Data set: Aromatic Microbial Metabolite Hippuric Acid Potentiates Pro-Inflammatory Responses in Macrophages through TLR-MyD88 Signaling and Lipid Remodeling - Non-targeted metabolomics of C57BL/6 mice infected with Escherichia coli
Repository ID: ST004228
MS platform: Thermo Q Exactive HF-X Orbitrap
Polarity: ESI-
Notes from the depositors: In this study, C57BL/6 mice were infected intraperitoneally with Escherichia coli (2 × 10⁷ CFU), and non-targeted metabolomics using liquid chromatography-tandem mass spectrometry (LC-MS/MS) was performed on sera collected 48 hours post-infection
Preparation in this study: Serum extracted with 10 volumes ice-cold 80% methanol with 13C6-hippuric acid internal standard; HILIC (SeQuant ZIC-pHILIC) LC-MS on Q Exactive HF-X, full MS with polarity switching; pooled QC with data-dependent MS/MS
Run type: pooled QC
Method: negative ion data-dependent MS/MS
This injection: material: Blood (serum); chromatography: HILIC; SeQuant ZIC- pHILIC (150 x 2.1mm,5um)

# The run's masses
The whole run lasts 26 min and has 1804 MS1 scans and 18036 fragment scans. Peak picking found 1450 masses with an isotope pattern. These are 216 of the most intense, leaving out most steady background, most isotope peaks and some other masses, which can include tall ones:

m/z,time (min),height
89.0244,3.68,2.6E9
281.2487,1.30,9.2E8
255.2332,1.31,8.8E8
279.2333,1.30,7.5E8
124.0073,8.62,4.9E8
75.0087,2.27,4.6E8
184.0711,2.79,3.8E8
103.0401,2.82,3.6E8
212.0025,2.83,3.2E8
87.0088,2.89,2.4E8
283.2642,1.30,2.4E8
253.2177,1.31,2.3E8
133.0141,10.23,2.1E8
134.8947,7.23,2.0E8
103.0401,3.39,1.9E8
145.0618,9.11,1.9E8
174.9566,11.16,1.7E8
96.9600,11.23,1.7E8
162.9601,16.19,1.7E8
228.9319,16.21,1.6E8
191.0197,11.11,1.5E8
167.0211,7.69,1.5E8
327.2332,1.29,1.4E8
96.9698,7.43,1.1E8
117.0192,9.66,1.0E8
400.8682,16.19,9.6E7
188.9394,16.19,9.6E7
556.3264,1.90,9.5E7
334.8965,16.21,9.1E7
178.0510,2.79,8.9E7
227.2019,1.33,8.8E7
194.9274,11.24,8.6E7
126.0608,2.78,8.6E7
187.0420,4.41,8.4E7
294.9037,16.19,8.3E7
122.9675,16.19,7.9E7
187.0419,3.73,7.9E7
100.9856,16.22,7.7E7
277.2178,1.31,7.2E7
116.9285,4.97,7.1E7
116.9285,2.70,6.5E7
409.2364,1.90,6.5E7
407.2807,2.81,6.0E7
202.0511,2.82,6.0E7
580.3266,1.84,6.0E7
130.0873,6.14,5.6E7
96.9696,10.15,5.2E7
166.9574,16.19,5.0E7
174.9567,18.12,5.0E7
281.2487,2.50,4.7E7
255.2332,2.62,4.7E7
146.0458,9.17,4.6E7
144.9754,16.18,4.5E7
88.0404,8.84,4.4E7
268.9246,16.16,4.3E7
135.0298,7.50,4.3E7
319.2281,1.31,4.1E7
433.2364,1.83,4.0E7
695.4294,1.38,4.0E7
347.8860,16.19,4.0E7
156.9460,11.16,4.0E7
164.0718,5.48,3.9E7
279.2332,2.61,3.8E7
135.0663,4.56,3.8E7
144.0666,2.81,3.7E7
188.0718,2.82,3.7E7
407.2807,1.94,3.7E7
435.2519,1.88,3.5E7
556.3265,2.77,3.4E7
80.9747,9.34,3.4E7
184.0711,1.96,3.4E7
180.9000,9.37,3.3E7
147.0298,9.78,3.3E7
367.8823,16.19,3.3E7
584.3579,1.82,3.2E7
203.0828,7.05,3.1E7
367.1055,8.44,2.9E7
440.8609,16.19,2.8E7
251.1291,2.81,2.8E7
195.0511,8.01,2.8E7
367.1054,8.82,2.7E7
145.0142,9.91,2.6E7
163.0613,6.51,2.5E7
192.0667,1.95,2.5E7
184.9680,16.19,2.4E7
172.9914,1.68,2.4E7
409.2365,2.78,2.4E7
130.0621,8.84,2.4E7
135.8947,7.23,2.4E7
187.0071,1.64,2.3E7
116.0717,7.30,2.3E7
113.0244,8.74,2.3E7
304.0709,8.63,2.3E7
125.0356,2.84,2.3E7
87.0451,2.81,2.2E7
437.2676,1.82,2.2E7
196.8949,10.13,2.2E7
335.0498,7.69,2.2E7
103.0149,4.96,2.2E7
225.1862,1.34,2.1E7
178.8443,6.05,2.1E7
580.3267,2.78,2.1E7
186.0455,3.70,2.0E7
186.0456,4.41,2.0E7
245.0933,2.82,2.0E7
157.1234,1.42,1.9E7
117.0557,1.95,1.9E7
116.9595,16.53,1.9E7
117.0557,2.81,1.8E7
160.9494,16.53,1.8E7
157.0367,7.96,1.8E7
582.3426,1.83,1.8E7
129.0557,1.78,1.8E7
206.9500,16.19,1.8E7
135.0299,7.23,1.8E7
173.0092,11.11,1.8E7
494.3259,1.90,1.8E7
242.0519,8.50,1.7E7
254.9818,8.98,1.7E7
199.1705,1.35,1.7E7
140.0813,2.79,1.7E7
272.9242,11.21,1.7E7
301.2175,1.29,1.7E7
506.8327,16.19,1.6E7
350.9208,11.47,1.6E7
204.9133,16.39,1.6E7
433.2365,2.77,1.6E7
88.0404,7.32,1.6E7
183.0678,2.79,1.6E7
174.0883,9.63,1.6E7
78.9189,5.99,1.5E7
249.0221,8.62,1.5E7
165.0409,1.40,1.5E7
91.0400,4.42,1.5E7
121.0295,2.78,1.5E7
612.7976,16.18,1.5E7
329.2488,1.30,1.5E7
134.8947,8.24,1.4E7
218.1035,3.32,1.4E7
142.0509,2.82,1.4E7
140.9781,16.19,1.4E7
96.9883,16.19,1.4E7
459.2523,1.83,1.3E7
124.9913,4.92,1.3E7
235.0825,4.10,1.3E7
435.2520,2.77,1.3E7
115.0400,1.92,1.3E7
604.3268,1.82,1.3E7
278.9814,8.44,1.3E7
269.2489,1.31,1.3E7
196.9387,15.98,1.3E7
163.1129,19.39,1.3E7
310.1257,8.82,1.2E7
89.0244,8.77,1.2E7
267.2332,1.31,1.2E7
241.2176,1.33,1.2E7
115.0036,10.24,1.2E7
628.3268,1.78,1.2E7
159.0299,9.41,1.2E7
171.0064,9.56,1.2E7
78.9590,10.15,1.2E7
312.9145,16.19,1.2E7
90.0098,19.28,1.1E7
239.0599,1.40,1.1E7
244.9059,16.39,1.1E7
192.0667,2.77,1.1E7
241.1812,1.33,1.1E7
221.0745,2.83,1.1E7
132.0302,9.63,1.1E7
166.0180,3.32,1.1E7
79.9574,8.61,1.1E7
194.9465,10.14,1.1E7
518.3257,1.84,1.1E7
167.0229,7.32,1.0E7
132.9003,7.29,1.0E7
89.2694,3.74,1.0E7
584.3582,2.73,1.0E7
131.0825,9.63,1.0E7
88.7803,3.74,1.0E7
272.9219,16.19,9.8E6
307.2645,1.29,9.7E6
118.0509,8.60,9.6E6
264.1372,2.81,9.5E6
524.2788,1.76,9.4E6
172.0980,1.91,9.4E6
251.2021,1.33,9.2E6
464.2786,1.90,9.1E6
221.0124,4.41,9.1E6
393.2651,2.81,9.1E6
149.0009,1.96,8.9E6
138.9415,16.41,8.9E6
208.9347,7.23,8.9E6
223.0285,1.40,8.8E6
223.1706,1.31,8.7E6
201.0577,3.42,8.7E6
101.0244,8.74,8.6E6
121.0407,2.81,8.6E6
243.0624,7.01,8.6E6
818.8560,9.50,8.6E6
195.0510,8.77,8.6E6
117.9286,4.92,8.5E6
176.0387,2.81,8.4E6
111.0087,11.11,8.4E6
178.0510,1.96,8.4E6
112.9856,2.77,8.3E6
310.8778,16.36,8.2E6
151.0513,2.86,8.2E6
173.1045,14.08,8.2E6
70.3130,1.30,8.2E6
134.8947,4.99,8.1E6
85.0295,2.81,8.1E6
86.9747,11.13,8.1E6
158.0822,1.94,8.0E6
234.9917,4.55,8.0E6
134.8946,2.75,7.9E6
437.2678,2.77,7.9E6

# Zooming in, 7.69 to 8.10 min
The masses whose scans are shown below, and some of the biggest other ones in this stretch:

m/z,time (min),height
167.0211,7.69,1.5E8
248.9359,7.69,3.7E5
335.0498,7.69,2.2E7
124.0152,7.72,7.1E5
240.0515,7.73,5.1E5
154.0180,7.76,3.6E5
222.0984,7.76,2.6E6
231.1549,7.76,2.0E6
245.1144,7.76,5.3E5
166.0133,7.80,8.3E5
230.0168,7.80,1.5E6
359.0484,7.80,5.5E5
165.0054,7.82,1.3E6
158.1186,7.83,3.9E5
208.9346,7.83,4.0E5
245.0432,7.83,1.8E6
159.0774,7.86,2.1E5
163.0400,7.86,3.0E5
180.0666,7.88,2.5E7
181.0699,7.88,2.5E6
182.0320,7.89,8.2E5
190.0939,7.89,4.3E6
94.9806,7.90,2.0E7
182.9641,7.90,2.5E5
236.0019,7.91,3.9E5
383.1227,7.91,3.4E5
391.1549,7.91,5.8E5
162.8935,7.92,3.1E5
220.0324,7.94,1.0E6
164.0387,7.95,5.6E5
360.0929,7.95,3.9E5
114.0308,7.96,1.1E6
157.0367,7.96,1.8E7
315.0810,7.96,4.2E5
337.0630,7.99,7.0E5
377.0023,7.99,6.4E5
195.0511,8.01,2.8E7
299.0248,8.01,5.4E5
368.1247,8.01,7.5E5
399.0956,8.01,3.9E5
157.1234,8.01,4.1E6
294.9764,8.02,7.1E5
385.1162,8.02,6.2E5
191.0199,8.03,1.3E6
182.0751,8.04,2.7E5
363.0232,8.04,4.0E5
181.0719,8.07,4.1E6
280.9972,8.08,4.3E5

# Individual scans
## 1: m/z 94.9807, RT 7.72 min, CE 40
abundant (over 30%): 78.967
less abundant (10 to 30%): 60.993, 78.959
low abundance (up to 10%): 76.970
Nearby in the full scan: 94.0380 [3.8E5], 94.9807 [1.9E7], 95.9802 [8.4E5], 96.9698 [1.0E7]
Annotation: Reads as inorganic or metal-containing ion.

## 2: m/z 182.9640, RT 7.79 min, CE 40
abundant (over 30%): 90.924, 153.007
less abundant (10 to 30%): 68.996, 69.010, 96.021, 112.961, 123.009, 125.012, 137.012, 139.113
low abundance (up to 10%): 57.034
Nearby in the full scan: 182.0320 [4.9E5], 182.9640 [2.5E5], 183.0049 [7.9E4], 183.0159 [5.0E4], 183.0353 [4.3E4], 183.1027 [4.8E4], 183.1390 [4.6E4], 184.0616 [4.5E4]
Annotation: No confident match or formula. The spectrum may be mixed.

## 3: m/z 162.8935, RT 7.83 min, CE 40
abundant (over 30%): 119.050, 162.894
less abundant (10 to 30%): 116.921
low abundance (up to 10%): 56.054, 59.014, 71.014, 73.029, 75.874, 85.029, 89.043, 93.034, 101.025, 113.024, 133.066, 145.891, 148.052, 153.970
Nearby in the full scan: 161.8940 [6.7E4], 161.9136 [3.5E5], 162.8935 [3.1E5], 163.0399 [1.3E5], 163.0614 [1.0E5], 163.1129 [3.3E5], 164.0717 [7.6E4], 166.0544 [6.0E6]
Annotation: No annotation. The spectrum may be mixed.

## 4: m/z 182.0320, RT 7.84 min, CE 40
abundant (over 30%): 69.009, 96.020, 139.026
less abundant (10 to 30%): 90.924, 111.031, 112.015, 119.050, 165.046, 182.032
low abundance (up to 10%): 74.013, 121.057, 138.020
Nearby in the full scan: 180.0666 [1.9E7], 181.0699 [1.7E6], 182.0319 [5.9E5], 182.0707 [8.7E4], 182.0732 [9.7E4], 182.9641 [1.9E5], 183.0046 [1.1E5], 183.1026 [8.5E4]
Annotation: Ion C5H4N5O3-, likely [M-H]- of C5H5N5O3; structure open.
Peaks:
  m/z 69.009 C2HN2O-
  m/z 96.020 C3H2N3O-
  m/z 112.015 C3H2N3O2-
  m/z 139.026 C4H3N4O2-
  m/z 182.032 precursor
Candidates for C5H5N5O3 [M-H]-, with the chance of each:
  Spiroiminodihydantoin, NC1=NC2(NC(=O)NC2=O)C(=O)N1, p=21%
  5-amino-3,7-dihydropurine-2,6,8-trione, NC12NC(=O)N=C1NC(=O)NC2=O, p=9%
  2-amino-4-hydroxy-1,9-dihydropurine-6,8-dione, NC1=NC2(O)NC(=O)N=C2C(=O)N1, p=6%
  none of these, p=64%

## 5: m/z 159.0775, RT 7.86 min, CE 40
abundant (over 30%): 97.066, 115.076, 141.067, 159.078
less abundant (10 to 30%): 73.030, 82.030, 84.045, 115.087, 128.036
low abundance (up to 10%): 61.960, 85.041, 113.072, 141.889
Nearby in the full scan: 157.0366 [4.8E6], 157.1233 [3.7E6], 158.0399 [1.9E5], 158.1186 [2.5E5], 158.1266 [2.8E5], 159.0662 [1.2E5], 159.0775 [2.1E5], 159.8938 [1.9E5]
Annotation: The ion is C6H11N2O3-. Class: Carboxylic acids and derivatives.
Peaks:
  m/z 73.030 C3H5O2-
  m/z 82.030 C4H4NO-
  m/z 84.045 C4H6NO-
  m/z 85.041 C3H5N2O-
  m/z 113.072 C5H9N2O-
  m/z 115.087 C5H11N2O-
  m/z 128.036 C5H6NO3-
  m/z 141.067 C6H9N2O2-
  m/z 159.078 precursor

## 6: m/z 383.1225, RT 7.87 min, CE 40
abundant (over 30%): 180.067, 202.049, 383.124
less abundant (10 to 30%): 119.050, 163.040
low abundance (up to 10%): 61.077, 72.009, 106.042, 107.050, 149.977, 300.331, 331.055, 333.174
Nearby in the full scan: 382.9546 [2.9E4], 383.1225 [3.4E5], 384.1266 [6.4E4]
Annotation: Putatively Tyrosine (C9H11NO3, [2M+Na-2H]-): NC(Cc1ccc(O)cc1)C(=O)O Regioisomers cannot be ruled out by MS2.
Peaks:
  m/z 72.009 C2H2NO2-
  m/z 119.050 C8H7O-
  m/z 163.040 C9H7O3- (piece *C(Cc1ccc(O)cc1)C(=O)O)
  m/z 180.067 C9H10NO3-
  m/z 202.049 C9H9NNaO3-
  m/z 383.124 precursor

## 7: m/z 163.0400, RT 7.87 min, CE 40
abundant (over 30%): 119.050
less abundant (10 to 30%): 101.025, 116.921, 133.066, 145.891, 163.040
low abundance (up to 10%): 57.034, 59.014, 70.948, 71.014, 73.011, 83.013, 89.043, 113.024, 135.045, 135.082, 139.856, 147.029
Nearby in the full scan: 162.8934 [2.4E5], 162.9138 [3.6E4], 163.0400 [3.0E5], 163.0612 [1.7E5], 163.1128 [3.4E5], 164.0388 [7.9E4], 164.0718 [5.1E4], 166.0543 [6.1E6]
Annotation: Ion C9H7O3-, likely [M-H]- of C9H8O3; structure open.
Peaks:
  m/z 59.014 C2H3O2-
  m/z 71.014 C3H3O2-
  m/z 113.024 C5H5O3-
  m/z 119.050 C8H7O-
  m/z 163.040 precursor

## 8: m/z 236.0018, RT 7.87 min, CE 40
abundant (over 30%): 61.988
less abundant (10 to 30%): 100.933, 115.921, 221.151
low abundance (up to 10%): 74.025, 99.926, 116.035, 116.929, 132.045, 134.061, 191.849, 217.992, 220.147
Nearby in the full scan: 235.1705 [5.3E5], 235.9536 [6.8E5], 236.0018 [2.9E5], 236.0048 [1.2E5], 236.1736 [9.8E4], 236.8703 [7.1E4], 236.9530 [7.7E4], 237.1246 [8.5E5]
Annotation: Formula candidates: C10H6NO4S- 0.43. The spectrum may be mixed.

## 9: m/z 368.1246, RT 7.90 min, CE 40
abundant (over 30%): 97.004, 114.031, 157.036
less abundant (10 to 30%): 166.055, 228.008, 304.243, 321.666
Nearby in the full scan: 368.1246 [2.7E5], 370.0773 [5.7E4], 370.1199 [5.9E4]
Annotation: Formula candidates: C17H20F2N3O2S- 0.10.

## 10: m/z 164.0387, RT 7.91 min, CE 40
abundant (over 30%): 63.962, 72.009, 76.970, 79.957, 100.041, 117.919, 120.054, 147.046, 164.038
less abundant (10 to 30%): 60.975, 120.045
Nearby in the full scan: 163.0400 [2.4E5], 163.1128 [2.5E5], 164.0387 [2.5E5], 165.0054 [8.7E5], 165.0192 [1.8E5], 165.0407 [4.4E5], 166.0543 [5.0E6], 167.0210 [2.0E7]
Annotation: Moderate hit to Methionine sulfoxide, CS(=O)CCC(N)C(=O)O; C5H11NO3S as [M-H]-. The formula is firmer than the structure. Belongs to Organic acids and derivatives / Carboxylic acids and derivatives.
Peaks:
  m/z 60.975 CHOS-
  m/z 72.009 C2H2NO2-
  m/z 76.970 CHO2S-
  m/z 100.041 C4H6NO2-
  m/z 164.038 precursor

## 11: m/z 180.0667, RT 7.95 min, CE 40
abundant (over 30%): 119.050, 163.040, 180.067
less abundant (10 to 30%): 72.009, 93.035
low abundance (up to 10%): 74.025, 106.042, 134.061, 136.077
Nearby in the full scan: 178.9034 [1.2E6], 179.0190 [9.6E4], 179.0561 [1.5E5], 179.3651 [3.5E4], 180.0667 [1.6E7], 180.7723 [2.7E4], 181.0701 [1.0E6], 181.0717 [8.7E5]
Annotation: Elutes with scan 6, and together they fit one molecule, C9H11NO3, as [2M+Na-2H]- there and [M-H]- here. Tyrosine, C9H11NO3, [M-H]-, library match (level 2). SMILES NC(Cc1ccc(O)cc1)C(=O)O.
Peaks:
  m/z 72.009 C2H2NO2-
  m/z 74.025 C2H4NO2- glycinate
  m/z 93.035 C6H5O- (piece *c1ccc(O)cc1)
  m/z 119.050 C8H7O-
  m/z 134.061 C8H8NO-
  m/z 136.077 C8H10NO-
  m/z 163.040 C9H7O3-
  m/z 180.067 precursor

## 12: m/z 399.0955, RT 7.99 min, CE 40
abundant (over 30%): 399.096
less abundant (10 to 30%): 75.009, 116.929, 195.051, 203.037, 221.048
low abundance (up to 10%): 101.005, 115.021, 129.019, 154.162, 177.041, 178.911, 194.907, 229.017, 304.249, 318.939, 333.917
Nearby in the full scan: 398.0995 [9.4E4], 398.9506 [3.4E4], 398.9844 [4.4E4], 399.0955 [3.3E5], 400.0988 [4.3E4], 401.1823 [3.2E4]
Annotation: No annotation.

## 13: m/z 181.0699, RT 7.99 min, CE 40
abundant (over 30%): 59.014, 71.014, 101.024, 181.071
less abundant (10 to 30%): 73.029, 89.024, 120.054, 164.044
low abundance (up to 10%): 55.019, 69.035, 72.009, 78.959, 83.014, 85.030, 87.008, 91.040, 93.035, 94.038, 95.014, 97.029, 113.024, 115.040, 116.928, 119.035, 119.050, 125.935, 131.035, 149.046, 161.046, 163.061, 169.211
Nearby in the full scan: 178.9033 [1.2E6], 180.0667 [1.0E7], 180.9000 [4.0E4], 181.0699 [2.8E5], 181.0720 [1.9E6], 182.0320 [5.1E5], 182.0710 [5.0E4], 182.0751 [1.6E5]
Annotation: [M-H]- of C9H11NO3, probably Tyrosine, NC(Cc1ccc(O)cc1)C(=O)O. Class: Carboxylic acids and derivatives. The selected precursor is its M+1 isotope peak.

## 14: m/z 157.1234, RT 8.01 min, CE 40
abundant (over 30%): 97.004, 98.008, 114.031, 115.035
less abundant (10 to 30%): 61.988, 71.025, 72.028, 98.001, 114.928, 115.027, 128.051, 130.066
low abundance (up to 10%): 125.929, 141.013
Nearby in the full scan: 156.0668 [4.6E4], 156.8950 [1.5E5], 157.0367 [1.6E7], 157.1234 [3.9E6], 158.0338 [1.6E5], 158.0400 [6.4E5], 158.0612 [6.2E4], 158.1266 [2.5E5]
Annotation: The ion is C9H17O2-. A better scan would help confirm this. Some main peaks are unassigned, so the spectrum may be mixed. The spectrum may be mixed.

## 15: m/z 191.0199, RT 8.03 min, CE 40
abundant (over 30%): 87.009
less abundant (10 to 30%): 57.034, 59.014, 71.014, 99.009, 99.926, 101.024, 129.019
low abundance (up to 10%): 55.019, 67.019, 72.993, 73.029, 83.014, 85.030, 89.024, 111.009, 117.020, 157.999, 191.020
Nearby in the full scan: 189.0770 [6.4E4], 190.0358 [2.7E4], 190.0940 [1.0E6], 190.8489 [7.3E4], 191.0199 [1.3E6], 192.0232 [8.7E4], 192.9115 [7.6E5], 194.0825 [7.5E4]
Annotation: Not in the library, but it fragments like 2-keto-3-deoxy-d-gluconic acid (O=C(O)C(=O)CC(O)C(O)CO) offset by +13.9793 = +O -H2. 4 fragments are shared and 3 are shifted. So [M-H]- of C6H8O7. The scaffold is a hypothesis.
Peaks:
  m/z 57.034 C3H5O-
  m/z 59.014 C2H3O2-
  m/z 71.014 C3H3O2-
  m/z 72.993 C2HO3-
  m/z 73.029 C3H5O2-
  m/z 83.014 C4H3O2-
  m/z 85.030 C4H5O2-
  m/z 87.009 C3H3O3-
  m/z 99.009 C4H3O3-
  m/z 129.019 C5H5O4-
  m/z 191.020 precursor

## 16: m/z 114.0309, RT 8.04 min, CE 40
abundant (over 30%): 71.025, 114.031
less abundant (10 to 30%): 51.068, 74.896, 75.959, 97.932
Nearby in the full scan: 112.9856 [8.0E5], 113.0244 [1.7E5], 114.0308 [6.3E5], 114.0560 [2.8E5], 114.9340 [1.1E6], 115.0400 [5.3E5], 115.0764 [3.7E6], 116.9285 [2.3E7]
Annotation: Ion C3H4N3O2-, likely [M-H]- of C3H5N3O2; structure open.

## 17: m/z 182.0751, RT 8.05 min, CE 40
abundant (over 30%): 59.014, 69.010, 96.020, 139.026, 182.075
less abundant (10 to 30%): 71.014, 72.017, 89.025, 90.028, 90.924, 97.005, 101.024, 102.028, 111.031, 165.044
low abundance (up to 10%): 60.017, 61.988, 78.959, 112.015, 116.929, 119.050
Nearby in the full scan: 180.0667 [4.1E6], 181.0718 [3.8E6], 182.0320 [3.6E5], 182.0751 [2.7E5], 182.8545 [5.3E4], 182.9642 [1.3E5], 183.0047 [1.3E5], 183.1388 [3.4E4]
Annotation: The ion is C6H13O6-. The selected precursor is its M+1 isotope peak. The spectrum may be mixed.

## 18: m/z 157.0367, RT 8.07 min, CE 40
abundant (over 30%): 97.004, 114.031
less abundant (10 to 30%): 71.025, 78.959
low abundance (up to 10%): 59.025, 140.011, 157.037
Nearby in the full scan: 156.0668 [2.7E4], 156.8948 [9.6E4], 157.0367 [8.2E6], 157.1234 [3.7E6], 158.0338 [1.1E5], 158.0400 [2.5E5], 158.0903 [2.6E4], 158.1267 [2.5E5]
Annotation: Putatively Allantoin (C4H6N4O3, [M-H]-): N=C(O)NC1N=C(O)N=C1O Could also be allantonin (NC(=O)Nc1[nH]c(=O)[nH]c1O).
Peaks:
  m/z 71.025 C2H3N2O-
  m/z 97.004 C3HN2O2-
  m/z 114.031 C3H4N3O2-
  m/z 140.011 C4H2N3O3-
  m/z 157.037 precursor

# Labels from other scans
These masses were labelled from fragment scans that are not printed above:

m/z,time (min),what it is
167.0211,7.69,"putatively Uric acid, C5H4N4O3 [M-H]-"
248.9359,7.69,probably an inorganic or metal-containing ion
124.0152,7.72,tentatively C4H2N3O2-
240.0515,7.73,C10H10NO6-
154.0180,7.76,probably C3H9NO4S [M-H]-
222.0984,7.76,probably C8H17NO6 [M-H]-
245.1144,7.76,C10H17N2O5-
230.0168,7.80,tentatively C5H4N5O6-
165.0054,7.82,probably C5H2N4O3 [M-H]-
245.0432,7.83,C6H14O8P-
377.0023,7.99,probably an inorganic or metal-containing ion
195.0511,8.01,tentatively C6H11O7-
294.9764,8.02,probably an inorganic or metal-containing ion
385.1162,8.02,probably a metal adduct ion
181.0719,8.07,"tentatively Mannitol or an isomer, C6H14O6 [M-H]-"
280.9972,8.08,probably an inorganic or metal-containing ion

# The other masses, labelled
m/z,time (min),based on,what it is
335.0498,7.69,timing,probably [2M-H]- of the molecule that gives 167.0211 (putatively Uric acid)
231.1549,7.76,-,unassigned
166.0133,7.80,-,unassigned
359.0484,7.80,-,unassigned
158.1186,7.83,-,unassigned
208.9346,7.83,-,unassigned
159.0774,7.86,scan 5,C6H11N2O3-
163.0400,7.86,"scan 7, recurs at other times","probably C9H8O3 [M-H]- (perhaps background, or a peak's tail)"
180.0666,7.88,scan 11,"putatively Tyrosine, C9H11NO3 [M-H]-"
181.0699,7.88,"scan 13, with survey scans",probably an isotope peak of 180.0666
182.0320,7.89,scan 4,probably C5H5N5O3 [M-H]-
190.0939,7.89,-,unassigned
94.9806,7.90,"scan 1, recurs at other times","probably an inorganic or metal-containing ion (perhaps background, or a peak's tail)"
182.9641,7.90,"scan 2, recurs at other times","unassigned (perhaps background, or a peak's tail)"
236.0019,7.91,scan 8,unassigned
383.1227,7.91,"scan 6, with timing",probably [2M+Na-2H]- of the molecule that gives 180.0666 (putatively Tyrosine)
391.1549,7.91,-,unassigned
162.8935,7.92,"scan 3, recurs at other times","unassigned (perhaps background, or a peak's tail)"
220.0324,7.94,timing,probably [M+NO3]- of the molecule that gives 157.0367 (putatively Allantoin or an isomer)
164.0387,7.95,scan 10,"tentatively Methionine sulfoxide or an isomer, C5H11NO3S [M-H]-"
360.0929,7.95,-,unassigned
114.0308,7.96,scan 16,probably C3H5N3O2 [M-H]-
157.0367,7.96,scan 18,"putatively Allantoin or an isomer, C4H6N4O3 [M-H]-"
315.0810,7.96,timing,probably [2M-H]- of the molecule that gives 157.0367 (putatively Allantoin or an isomer)
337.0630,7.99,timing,probably [2M+Na-2H]- of the molecule that gives 157.0367 (putatively Allantoin or an isomer)
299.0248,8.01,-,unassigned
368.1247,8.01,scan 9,unassigned
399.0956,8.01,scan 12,unassigned
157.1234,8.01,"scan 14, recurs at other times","probably C9H17O2- (the spectrum may be mixed) (perhaps background, or a peak's tail)"
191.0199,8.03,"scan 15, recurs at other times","probably C6H8O7 [M-H]- (perhaps background, or a peak's tail)"
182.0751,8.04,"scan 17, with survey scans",probably an isotope peak of 181.0719
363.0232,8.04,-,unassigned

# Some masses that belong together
- At 7.69 min, 2 masses probably come from one molecule, putatively Uric acid (C5H4N4O3): 167.0211 [M-H]- and 335.0498 [2M-H]-.
- At 7.88 min, 2 masses probably come from one molecule, putatively Tyrosine (C9H11NO3): 180.0666 [M-H]- and 383.1227 [2M+Na-2H]-.
- At 7.96 min, 4 masses probably come from one molecule, putatively Allantoin or an isomer (C4H6N4O3): 157.0367 [M-H]-, 220.0324 [M+NO3]-, 315.0810 [2M-H]- and 337.0630 [2M+Na-2H]-.